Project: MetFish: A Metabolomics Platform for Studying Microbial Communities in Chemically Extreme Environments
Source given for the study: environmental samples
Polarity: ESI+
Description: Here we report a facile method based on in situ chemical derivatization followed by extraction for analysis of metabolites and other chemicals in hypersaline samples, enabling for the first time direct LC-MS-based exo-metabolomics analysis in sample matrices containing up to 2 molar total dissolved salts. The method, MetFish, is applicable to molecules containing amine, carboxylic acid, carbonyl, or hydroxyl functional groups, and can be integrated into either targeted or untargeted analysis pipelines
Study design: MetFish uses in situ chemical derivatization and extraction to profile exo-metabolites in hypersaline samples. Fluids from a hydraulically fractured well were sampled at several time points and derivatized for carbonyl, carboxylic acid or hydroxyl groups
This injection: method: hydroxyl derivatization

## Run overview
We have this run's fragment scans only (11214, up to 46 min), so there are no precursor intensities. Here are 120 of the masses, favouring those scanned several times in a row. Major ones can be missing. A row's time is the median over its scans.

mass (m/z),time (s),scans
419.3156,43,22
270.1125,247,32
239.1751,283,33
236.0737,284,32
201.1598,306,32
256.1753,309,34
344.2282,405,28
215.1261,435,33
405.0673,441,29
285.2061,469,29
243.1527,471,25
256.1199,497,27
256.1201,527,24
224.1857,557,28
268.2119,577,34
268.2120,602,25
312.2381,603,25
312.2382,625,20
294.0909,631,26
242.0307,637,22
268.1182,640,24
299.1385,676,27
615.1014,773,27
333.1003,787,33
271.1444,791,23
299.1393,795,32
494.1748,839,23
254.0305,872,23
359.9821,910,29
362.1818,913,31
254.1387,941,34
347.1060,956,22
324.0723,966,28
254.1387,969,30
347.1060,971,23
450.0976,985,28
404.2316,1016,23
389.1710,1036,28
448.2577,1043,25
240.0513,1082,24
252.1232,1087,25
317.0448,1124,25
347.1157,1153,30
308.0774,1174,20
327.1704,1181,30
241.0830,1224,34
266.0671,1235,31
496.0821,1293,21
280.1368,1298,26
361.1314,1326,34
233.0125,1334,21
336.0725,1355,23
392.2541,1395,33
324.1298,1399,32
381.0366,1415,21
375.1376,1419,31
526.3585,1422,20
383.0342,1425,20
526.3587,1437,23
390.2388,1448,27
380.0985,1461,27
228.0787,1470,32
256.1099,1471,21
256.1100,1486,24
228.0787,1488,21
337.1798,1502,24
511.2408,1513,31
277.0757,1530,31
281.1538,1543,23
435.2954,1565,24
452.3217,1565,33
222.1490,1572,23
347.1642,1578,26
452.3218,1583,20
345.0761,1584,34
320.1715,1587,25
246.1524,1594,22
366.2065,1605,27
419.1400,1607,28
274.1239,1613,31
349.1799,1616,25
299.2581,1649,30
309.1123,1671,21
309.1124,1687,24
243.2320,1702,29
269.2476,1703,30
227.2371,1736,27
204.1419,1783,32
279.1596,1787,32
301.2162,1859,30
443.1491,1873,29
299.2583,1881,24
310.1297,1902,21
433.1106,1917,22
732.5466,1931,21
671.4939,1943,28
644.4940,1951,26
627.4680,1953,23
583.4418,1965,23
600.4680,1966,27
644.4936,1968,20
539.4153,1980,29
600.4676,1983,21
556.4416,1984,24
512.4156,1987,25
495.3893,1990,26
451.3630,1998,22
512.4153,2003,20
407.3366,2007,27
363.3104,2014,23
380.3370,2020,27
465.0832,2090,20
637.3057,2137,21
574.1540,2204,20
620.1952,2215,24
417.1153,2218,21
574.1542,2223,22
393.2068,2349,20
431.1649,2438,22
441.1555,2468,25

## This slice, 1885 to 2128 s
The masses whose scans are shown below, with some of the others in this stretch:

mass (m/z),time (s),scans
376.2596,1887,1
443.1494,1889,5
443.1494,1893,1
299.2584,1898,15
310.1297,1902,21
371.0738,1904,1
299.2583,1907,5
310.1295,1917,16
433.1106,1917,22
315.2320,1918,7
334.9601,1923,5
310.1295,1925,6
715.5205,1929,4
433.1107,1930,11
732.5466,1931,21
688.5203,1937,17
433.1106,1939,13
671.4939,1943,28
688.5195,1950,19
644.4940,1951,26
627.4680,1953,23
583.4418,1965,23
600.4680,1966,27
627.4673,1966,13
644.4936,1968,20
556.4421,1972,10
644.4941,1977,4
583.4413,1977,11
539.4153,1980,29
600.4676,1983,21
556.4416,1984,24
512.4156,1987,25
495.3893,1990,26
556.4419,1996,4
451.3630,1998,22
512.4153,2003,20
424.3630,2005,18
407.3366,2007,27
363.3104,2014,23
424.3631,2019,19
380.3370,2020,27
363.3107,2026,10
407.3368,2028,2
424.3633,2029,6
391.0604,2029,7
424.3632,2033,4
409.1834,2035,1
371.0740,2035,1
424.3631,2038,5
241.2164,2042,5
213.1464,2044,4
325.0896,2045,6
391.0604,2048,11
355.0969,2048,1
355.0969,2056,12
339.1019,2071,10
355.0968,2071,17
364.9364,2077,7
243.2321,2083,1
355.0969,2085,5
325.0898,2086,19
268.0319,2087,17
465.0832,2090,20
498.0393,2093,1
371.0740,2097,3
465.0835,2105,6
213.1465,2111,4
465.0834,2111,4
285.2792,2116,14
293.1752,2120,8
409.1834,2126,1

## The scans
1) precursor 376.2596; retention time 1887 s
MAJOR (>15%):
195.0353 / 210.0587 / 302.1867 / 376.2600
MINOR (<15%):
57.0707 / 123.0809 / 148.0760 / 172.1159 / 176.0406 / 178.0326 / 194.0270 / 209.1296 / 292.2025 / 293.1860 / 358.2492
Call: Ion formula probably C21H34N3O3+.

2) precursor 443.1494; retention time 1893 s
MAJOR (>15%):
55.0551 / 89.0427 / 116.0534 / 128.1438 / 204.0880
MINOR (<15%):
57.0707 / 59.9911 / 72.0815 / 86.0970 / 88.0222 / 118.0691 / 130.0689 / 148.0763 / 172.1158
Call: Fragments with one fitting formula: 128.1438 C8H18N+, 86.0970 C5H12N+, 57.0707 C4H9+, 55.0551 C4H7+. No formula scored well. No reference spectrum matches.

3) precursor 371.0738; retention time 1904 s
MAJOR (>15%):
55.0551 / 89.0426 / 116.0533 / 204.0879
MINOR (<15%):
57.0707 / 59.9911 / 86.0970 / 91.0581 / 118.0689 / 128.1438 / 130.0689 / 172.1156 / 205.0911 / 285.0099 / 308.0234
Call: Fragments with one fitting formula: 128.1438 C8H18N+, 86.0970 C5H12N+, 57.0707 C4H9+, 55.0551 C4H7+. No formula scored well. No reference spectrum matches.

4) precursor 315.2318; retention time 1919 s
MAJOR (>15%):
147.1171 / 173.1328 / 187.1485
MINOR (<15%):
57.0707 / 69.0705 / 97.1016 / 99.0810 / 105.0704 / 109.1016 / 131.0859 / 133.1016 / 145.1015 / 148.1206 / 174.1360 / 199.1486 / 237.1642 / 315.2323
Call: C21H31O2+; most likely C21H30O2 as [M+H]+. No structure assigned. Class: Prenol lipids.
Chance of each structure for C21H30O2 [M+H]+: Cc1cc2c(cc1C(C)C)CCC1C(C)(C(=O)O)CCCC21C: 13%; Cc1c(C(C)C)ccc2c1CCC1C(C)(C(=O)O)CCCC21C: 5%; CC(C)c1cc2c(cc1CO)C1(C)CCCC(C)(C=O)C1CC2: 4%; CCC1(C(=O)O)CCCC2(C)c3ccc(C(C)C)cc3CCC12: 4%; not listed: 74%
Assigned peaks: 315.2323 C21H31O2+ (precursor); 237.1642 C18H21+; 199.1486 C15H19+; 187.1485 C14H19+; 173.1328 C13H17+; 147.1171 C11H15+; 145.1015 C11H13+; 133.1016 C10H13+; 131.0859 C10H11+; 109.1016 C8H13+; 105.0704 C8H9+; 99.0810 C6H11O+; 97.1016 C7H13+; 69.0705 C5H9+; 57.0707 C4H9+

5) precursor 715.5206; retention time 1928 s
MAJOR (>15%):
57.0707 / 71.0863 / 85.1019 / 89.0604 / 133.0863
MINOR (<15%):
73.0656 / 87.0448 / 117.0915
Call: Composition C36H75O13+; not identified further. Class: Organooxygen compounds.
Assigned peaks: 133.0863 C6H13O3+; 117.0915 C6H13O2+; 89.0604 C4H9O2+; 87.0448 C4H7O2+; 85.1019 C6H13+; 73.0656 C4H9O+; 71.0863 C5H11+; 57.0707 C4H9+

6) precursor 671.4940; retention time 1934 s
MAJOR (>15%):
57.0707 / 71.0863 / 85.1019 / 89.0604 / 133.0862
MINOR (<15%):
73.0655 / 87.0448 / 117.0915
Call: Composition C34H71O12+; not identified further. Class: Organooxygen compounds.
Assigned peaks: 133.0862 C6H13O3+; 117.0915 C6H13O2+; 89.0604 C4H9O2+; 87.0448 C4H7O2+; 85.1019 C6H13+; 73.0655 C4H9O+; 71.0863 C5H11+; 57.0707 C4H9+

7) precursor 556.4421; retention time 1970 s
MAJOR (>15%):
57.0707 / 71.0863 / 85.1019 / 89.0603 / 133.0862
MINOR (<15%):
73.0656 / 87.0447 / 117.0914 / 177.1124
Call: C28H62NO9+; most likely C28H58O9 as [M+NH4]+. No structure assigned. Class: Organooxygen compounds.
Chance of each structure for C28H58O9 [M+NH4]+: Octaethylene glycol monododecyl ether, CCCCCCCCCCCCOCCOCCOCCOCCOCCOCCOCCOCCO: 57%; not listed: 43%
Assigned peaks: 177.1124 C8H17O4+; 133.0862 C6H13O3+; 117.0914 C6H13O2+; 89.0603 C4H9O2+; 87.0447 C4H7O2+; 85.1019 C6H13+; 73.0656 C4H9O+; 71.0863 C5H11+; 57.0707 C4H9+

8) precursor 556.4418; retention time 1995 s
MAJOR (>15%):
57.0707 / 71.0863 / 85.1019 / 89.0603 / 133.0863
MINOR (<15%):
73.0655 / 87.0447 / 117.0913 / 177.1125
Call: C28H62NO9+; most likely C28H58O9 as [M+NH4]+. No structure assigned. Class: Organooxygen compounds.
Chance of each structure for C28H58O9 [M+NH4]+: Octaethylene glycol monododecyl ether, CCCCCCCCCCCCOCCOCCOCCOCCOCCOCCOCCOCCO: 57%; not listed: 43%
Assigned peaks: 177.1125 C8H17O4+; 133.0863 C6H13O3+; 117.0913 C6H13O2+; 89.0603 C4H9O2+; 87.0447 C4H7O2+; 85.1019 C6H13+; 73.0655 C4H9O+; 71.0863 C5H11+; 57.0707 C4H9+

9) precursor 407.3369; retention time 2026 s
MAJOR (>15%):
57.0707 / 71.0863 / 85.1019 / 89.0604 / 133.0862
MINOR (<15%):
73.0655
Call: Laureth-5, C22H46O6, [M+H]+, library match (level 2). SMILES C(CCCCC)CCCCCCOCCOCCOCCOCCOCCO The spectrum does not place double bonds or branches. (Organooxygen compounds).
Assigned peaks: 85.1019 C6H13+; 73.0655 C4H9O+; 71.0863 C5H11+; 57.0707 C4H9+

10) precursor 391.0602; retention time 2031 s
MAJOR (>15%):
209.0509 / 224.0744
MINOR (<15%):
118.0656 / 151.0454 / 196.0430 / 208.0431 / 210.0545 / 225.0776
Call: C18H19N2O2S3+; most likely C18H18N2O2S3 as [M+H]+. No structure assigned.
Chance of each structure for C18H18N2O2S3 [M+H]+: CCOC(=O)c1ccc(SSc2nc3ccccc3s2)c(N(C)C)c1 (in silico): 14%; not listed: 86%
Assigned peaks: 224.0744 C11H14NO2S+; 208.0431 C10H10NO2S+; 196.0430 C9H10NO2S+; 118.0656 C8H8N+

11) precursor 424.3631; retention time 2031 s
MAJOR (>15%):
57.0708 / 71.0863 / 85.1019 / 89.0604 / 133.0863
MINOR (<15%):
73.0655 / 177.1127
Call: Comes out with scan 9, and together they fit one molecule, C22H46O6, as [M+H]+ there and [M+NH4]+ here. Tentatively Laureth-5, CCCCCCCCCCCCOCCOCCOCCOCCOCCO or a related isomer (C22H46O6, [M+NH4]+). Class: Organooxygen compounds.
Assigned peaks: 85.1019 C6H13+; 73.0655 C4H9O+; 71.0863 C5H11+; 57.0708 C4H9+

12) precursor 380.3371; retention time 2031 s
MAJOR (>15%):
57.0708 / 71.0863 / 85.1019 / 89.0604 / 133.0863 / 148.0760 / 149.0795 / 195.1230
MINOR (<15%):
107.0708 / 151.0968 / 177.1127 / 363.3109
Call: Likely 3,6,9,12-Tetraoxatetracosan-1-ol, CCCCCCCCCCCCOCCOCCOCCOCCO or a close isomer (C20H42O5, [M+NH4]+). Class: Organooxygen compounds.
Chance of each structure for C20H42O5 [M+NH4]+: 3,6,9,12-Tetraoxatetracosan-1-ol, CCCCCCCCCCCCOCCOCCOCCOCCO: 38%; not listed: 62%
Assigned peaks: 363.3109 C20H43O5+ (loss of NH3); 195.1230 C8H19O5+; 151.0968 C6H15O4+; 107.0708 C4H11O3+; 85.1019 C6H13+; 71.0863 C5H11+; 57.0708 C4H9+

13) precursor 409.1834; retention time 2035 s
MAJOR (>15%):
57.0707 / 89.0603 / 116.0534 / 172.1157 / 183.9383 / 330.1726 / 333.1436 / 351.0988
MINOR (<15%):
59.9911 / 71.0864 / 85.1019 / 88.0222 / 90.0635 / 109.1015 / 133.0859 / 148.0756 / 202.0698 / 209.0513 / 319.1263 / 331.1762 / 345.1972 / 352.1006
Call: Fragments with one fitting formula: 89.0603 C4H9O2+, 85.1019 C6H13+, 71.0864 C5H11+, 57.0707 C4H9+. Commonly read as 89.0603 (polyethylene glycol unit), though other structures fit. No formula scored well. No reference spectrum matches.

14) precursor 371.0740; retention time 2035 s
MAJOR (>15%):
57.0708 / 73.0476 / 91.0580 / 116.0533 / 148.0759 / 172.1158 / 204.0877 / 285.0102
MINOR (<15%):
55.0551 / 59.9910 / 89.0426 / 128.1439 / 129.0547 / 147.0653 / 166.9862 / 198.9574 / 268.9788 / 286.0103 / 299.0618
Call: Fragments with one fitting formula: 57.0708 C4H9+, 55.0551 C4H7+. No formula scored well. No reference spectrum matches.

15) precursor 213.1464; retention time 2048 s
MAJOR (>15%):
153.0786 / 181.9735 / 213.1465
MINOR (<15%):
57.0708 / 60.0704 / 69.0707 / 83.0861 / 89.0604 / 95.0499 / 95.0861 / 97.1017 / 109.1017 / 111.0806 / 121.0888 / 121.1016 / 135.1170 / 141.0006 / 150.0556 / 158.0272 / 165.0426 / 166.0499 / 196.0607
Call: Fragments with one fitting formula: 89.0604 C4H9O2+, 57.0708 C4H9+. No formula scored well. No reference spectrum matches.

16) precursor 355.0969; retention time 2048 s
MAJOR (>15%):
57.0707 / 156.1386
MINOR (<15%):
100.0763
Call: Fragments with one fitting formula: 57.0707 C4H9+. Tentative formulas, best first: C15H19N2O6S+, score 0.09. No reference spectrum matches.

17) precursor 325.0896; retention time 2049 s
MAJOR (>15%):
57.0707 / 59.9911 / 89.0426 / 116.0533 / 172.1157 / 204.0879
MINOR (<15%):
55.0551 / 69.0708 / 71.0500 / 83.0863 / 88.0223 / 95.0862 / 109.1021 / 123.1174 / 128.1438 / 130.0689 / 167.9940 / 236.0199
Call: Fragments with one fitting formula: 109.1021 C8H13+, 69.0708 C5H9+, 57.0707 C4H9+, 55.0551 C4H7+. No formula scored well. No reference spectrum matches.

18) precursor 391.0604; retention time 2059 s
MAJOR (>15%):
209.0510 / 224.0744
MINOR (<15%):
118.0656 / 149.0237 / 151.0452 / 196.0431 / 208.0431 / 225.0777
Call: C18H19N2O2S3+; most likely C18H18N2O2S3 as [M+H]+. No structure assigned.
Chance of each structure for C18H18N2O2S3 [M+H]+: CCOC(=O)c1ccc(SSc2nc3ccccc3s2)c(N(C)C)c1 (in silico): 14%; not listed: 86%
Assigned peaks: 224.0744 C11H14NO2S+; 208.0431 C10H10NO2S+; 196.0431 C9H10NO2S+; 118.0656 C8H8N+

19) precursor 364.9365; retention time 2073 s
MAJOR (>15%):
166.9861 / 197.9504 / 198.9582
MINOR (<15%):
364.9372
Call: Reads as inorganic or metal-containing ion.

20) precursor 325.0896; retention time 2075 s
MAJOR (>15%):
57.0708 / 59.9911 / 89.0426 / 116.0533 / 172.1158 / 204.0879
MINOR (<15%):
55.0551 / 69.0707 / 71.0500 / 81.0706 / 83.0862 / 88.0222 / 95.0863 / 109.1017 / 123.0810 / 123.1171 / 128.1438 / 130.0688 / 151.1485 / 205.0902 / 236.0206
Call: Fragments with one fitting formula: 95.0863 C7H11+, 83.0862 C6H11+, 69.0707 C5H9+, 57.0708 C4H9+, 55.0551 C4H7+. No formula scored well. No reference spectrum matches.

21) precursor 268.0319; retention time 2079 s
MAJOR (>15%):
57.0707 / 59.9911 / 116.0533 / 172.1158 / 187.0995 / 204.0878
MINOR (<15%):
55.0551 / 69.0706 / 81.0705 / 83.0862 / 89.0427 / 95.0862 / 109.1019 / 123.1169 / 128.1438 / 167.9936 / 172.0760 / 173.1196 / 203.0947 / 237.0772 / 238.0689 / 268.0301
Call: Fragments with one fitting formula: 57.0707 C4H9+, 55.0551 C4H7+. No formula scored well. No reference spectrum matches.

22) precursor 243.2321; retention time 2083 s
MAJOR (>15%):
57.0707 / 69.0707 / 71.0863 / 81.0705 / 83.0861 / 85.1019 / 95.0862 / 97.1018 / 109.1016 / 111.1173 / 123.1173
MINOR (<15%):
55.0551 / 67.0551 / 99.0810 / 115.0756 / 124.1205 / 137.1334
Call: C15H31O2+; most likely C15H30O2 as [M+H]+. No structure assigned.
Assigned peaks: 123.1173 C9H15+; 115.0756 C6H11O2+; 111.1173 C8H15+; 109.1016 C8H13+; 99.0810 C6H11O+; 97.1018 C7H13+; 95.0862 C7H11+; 85.1019 C6H13+; 83.0861 C6H11+; 81.0705 C6H9+; 71.0863 C5H11+; 69.0707 C5H9+; 67.0551 C5H7+; 57.0707 C4H9+; 55.0551 C4H7+

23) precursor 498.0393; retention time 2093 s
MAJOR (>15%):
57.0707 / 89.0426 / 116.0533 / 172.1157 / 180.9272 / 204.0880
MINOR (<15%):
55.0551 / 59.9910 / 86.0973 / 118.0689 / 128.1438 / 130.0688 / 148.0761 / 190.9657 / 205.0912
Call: Fragments with one fitting formula: 128.1438 C8H18N+, 57.0707 C4H9+, 55.0551 C4H7+. Tentative formulas, best first: C16H20NO13S2+, score 0.13. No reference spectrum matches.

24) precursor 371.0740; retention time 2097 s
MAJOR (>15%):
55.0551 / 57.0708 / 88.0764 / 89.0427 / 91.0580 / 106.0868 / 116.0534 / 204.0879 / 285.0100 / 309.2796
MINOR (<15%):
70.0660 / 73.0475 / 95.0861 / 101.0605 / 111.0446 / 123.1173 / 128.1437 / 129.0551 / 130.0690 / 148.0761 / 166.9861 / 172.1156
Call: Fragments with one fitting formula: 128.1437 C8H18N+, 106.0868 C4H12NO2+, 88.0764 C4H10NO+, 70.0660 C4H8N+, 57.0708 C4H9+, 55.0551 C4H7+. No formula scored well. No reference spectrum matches.

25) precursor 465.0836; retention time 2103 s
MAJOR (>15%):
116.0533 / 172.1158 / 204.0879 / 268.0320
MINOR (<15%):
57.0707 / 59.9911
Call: Fragments with one fitting formula: 57.0707 C4H9+. Tentative formulas, best first: C15H22N4O9PS+, score 0.20. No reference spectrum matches.

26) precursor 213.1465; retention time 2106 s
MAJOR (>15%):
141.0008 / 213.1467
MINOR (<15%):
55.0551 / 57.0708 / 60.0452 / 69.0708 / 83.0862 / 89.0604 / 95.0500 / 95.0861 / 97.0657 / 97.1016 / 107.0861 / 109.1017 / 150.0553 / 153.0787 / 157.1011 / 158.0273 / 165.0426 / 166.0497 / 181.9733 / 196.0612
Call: Fragments with one fitting formula: 89.0604 C4H9O2+, 57.0708 C4H9+. Commonly read as 89.0604 (polyethylene glycol unit), though other structures fit. No formula scored well. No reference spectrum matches.

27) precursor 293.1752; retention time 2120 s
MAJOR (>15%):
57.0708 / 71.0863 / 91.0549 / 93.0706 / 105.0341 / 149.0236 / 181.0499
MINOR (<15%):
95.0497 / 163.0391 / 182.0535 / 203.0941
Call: Tentatively 4-O-(2-ethylhexyl) 1-O-methyl benzene-1,4-dicarboxylate, CCCCC(CC)COC(=O)c1ccc(C(=O)OC)cc1 or a related isomer (C17H24O4, [M+H]+). Class: Benzene and substituted derivatives.
Chance of each structure for C17H24O4 [M+H]+: 4-O-(2-ethylhexyl) 1-O-methyl benzene-1,4-dicarboxylate, CCCCC(CC)COC(=O)c1ccc(C(=O)OC)cc1: 25%; 1-O-methyl 4-O-octyl benzene-1,4-dicarboxylate, CCCCCCCCOC(=O)c1ccc(C(=O)OC)cc1: 18%; not listed: 57%
Assigned peaks: 181.0499 C9H9O4+; 163.0391 C9H7O3+; 149.0236 C8H5O3+; 105.0341 C7H5O+; 95.0497 C6H7O+; 93.0706 C7H9+; 91.0549 C7H7+; 71.0863 C5H11+; 57.0708 C4H9+

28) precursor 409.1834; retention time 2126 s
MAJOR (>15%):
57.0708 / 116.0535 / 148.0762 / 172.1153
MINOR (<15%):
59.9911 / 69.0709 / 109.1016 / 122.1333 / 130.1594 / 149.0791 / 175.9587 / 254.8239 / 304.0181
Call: Fragments with one fitting formula: 130.1594 C8H20N+, 69.0709 C5H9+, 57.0708 C4H9+. No formula scored well. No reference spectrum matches.

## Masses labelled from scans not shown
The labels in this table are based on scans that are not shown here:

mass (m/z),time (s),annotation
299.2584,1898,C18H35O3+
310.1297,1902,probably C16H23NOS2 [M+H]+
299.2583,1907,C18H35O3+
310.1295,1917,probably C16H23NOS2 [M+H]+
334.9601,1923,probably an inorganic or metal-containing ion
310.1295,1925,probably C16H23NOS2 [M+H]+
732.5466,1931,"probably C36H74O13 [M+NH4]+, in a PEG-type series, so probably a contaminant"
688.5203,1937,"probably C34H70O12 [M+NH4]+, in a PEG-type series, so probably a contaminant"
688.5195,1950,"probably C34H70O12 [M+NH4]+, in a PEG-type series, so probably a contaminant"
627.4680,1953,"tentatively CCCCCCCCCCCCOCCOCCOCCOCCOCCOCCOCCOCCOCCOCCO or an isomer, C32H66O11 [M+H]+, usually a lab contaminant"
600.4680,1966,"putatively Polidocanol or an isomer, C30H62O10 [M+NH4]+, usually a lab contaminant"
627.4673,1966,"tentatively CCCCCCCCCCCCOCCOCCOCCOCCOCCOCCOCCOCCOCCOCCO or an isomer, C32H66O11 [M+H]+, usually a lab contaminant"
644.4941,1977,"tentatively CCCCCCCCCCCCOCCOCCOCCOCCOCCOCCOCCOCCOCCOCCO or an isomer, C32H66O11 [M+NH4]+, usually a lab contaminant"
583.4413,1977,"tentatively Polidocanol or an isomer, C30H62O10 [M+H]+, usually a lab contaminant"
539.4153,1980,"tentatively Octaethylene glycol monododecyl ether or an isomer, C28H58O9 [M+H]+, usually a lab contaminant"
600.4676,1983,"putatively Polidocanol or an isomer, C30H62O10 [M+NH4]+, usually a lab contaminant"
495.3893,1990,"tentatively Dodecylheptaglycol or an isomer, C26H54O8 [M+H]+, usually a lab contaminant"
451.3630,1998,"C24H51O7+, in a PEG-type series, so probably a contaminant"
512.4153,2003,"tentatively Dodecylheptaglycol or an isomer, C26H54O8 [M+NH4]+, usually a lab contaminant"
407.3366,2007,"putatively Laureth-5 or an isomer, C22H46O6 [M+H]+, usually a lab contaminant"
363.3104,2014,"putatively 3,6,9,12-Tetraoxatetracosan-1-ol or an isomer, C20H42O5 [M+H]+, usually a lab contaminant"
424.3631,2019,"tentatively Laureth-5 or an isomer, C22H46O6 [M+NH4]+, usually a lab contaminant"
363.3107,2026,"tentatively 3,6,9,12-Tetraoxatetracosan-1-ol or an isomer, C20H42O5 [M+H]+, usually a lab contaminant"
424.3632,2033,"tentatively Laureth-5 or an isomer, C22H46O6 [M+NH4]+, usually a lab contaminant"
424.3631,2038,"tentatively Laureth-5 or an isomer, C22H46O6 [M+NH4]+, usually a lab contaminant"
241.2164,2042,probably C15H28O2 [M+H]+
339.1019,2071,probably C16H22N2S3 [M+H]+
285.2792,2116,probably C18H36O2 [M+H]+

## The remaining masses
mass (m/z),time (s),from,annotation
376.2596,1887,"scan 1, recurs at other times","tentatively C21H34N3O3+ (perhaps background, or a peak's tail)"
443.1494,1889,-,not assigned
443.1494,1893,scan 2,not assigned
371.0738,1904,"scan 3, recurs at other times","not assigned (perhaps background, or a peak's tail)"
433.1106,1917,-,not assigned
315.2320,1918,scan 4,probably C21H30O2 [M+H]+
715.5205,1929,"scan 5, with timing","probably [M+H]+ of the molecule that gives 732.5466 (C36H74O13), in a PEG-type series, so probably a contaminant"
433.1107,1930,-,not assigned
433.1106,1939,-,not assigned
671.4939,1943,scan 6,"C34H71O12+, in a PEG-type series, so probably a contaminant"
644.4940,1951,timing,"probably [M+NH4]+ of the molecule that gives 627.4680 (tentatively CCCCCCCCCCCCOCCOCCOCCOCCOCCOCCOCCOCCOCCOCCO or an isomer), usually a lab contaminant"
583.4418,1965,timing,"probably [M+H]+ of the molecule that gives 600.4680 (putatively Polidocanol or an isomer), usually a lab contaminant"
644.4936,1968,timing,"probably [M+NH4]+ of the molecule that gives 627.4673 (tentatively CCCCCCCCCCCCOCCOCCOCCOCCOCCOCCOCCOCCOCCOCCO or an isomer), usually a lab contaminant"
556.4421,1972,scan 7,"probably C28H58O9 [M+NH4]+, in a PEG-type series, so probably a contaminant"
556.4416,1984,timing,"probably [M+NH4]+ of the molecule that gives 539.4153 (tentatively Octaethylene glycol monododecyl ether or an isomer), usually a lab contaminant"
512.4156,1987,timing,"probably [M+NH4]+ of the molecule that gives 495.3893 (tentatively Dodecylheptaglycol or an isomer), usually a lab contaminant"
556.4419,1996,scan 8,"probably C28H58O9 [M+NH4]+, in a PEG-type series, so probably a contaminant"
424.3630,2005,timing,"probably [M+NH4]+ of the molecule that gives 407.3366 (putatively Laureth-5 or an isomer), usually a lab contaminant"
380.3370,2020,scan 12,"likely 3,6,9,12-Tetraoxatetracosan-1-ol or an isomer, C20H42O5 [M+NH4]+, usually a lab contaminant"
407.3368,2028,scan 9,"putatively Laureth-5 or an isomer, C22H46O6 [M+H]+, usually a lab contaminant"
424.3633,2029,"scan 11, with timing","probably [M+NH4]+ of the molecule that gives 407.3368 (putatively Laureth-5 or an isomer), usually a lab contaminant"
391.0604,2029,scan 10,probably C18H18N2O2S3 [M+H]+
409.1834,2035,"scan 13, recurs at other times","not assigned (perhaps background, or a peak's tail)"
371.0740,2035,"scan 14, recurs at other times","not assigned (perhaps background, or a peak's tail)"
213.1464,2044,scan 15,not assigned
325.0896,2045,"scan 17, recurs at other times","not assigned (perhaps background, or a peak's tail)"
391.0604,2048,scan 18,probably C18H18N2O2S3 [M+H]+
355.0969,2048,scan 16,not assigned
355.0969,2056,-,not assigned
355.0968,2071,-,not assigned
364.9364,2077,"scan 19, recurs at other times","probably an inorganic or metal-containing ion (perhaps background, or a peak's tail)"
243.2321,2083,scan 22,probably C15H30O2 [M+H]+
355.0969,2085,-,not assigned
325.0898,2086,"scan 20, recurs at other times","not assigned (perhaps background, or a peak's tail)"
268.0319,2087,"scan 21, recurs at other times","not assigned (perhaps background, or a peak's tail)"
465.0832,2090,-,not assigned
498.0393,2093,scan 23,not assigned
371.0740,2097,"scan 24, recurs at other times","not assigned (perhaps background, or a peak's tail)"
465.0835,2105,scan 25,not assigned
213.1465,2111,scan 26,not assigned
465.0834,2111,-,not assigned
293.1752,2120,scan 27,"tentatively 4-O-(2-ethylhexyl) 1-O-methyl benzene-1,4-dicarboxylate or an isomer, C17H24O4 [M+H]+"
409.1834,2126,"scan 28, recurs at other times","not assigned (perhaps background, or a peak's tail)"

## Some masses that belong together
- At 1931 s, 2 masses probably come from one molecule, C36H74O13, in a PEG-type series, so probably a contaminant: 732.5466 [M+NH4]+ and 715.5205 [M+H]+.
- At 1953 s, 2 masses probably come from one molecule, tentatively CCCCCCCCCCCCOCCOCCOCCOCCOCCOCCOCCOCCOCCOCCO or an isomer (C32H66O11), usually a lab contaminant: 627.4680 [M+H]+ and 644.4940 [M+NH4]+.
- At 1966 s, 2 masses probably come from one molecule, putatively Polidocanol or an isomer (C30H62O10), usually a lab contaminant: 600.4680 [M+NH4]+ and 583.4418 [M+H]+.
- At 1966 s, 2 masses probably come from one molecule, tentatively CCCCCCCCCCCCOCCOCCOCCOCCOCCOCCOCCOCCOCCOCCO or an isomer (C32H66O11), usually a lab contaminant: 627.4673 [M+H]+ and 644.4936 [M+NH4]+.
- At 1980 s, 2 masses probably come from one molecule, tentatively Octaethylene glycol monododecyl ether or an isomer (C28H58O9), usually a lab contaminant: 539.4153 [M+H]+ and 556.4416 [M+NH4]+.
- At 1990 s, 2 masses probably come from one molecule, tentatively Dodecylheptaglycol or an isomer (C26H54O8), usually a lab contaminant: 495.3893 [M+H]+ and 512.4156 [M+NH4]+.
- At 2007 s, 2 masses probably come from one molecule, putatively Laureth-5 or an isomer (C22H46O6), usually a lab contaminant: 407.3366 [M+H]+ and 424.3630 [M+NH4]+.
- At 2028 s, 2 masses probably come from one molecule, putatively Laureth-5 or an isomer (C22H46O6), usually a lab contaminant: 407.3368 [M+H]+ and 424.3633 [M+NH4]+.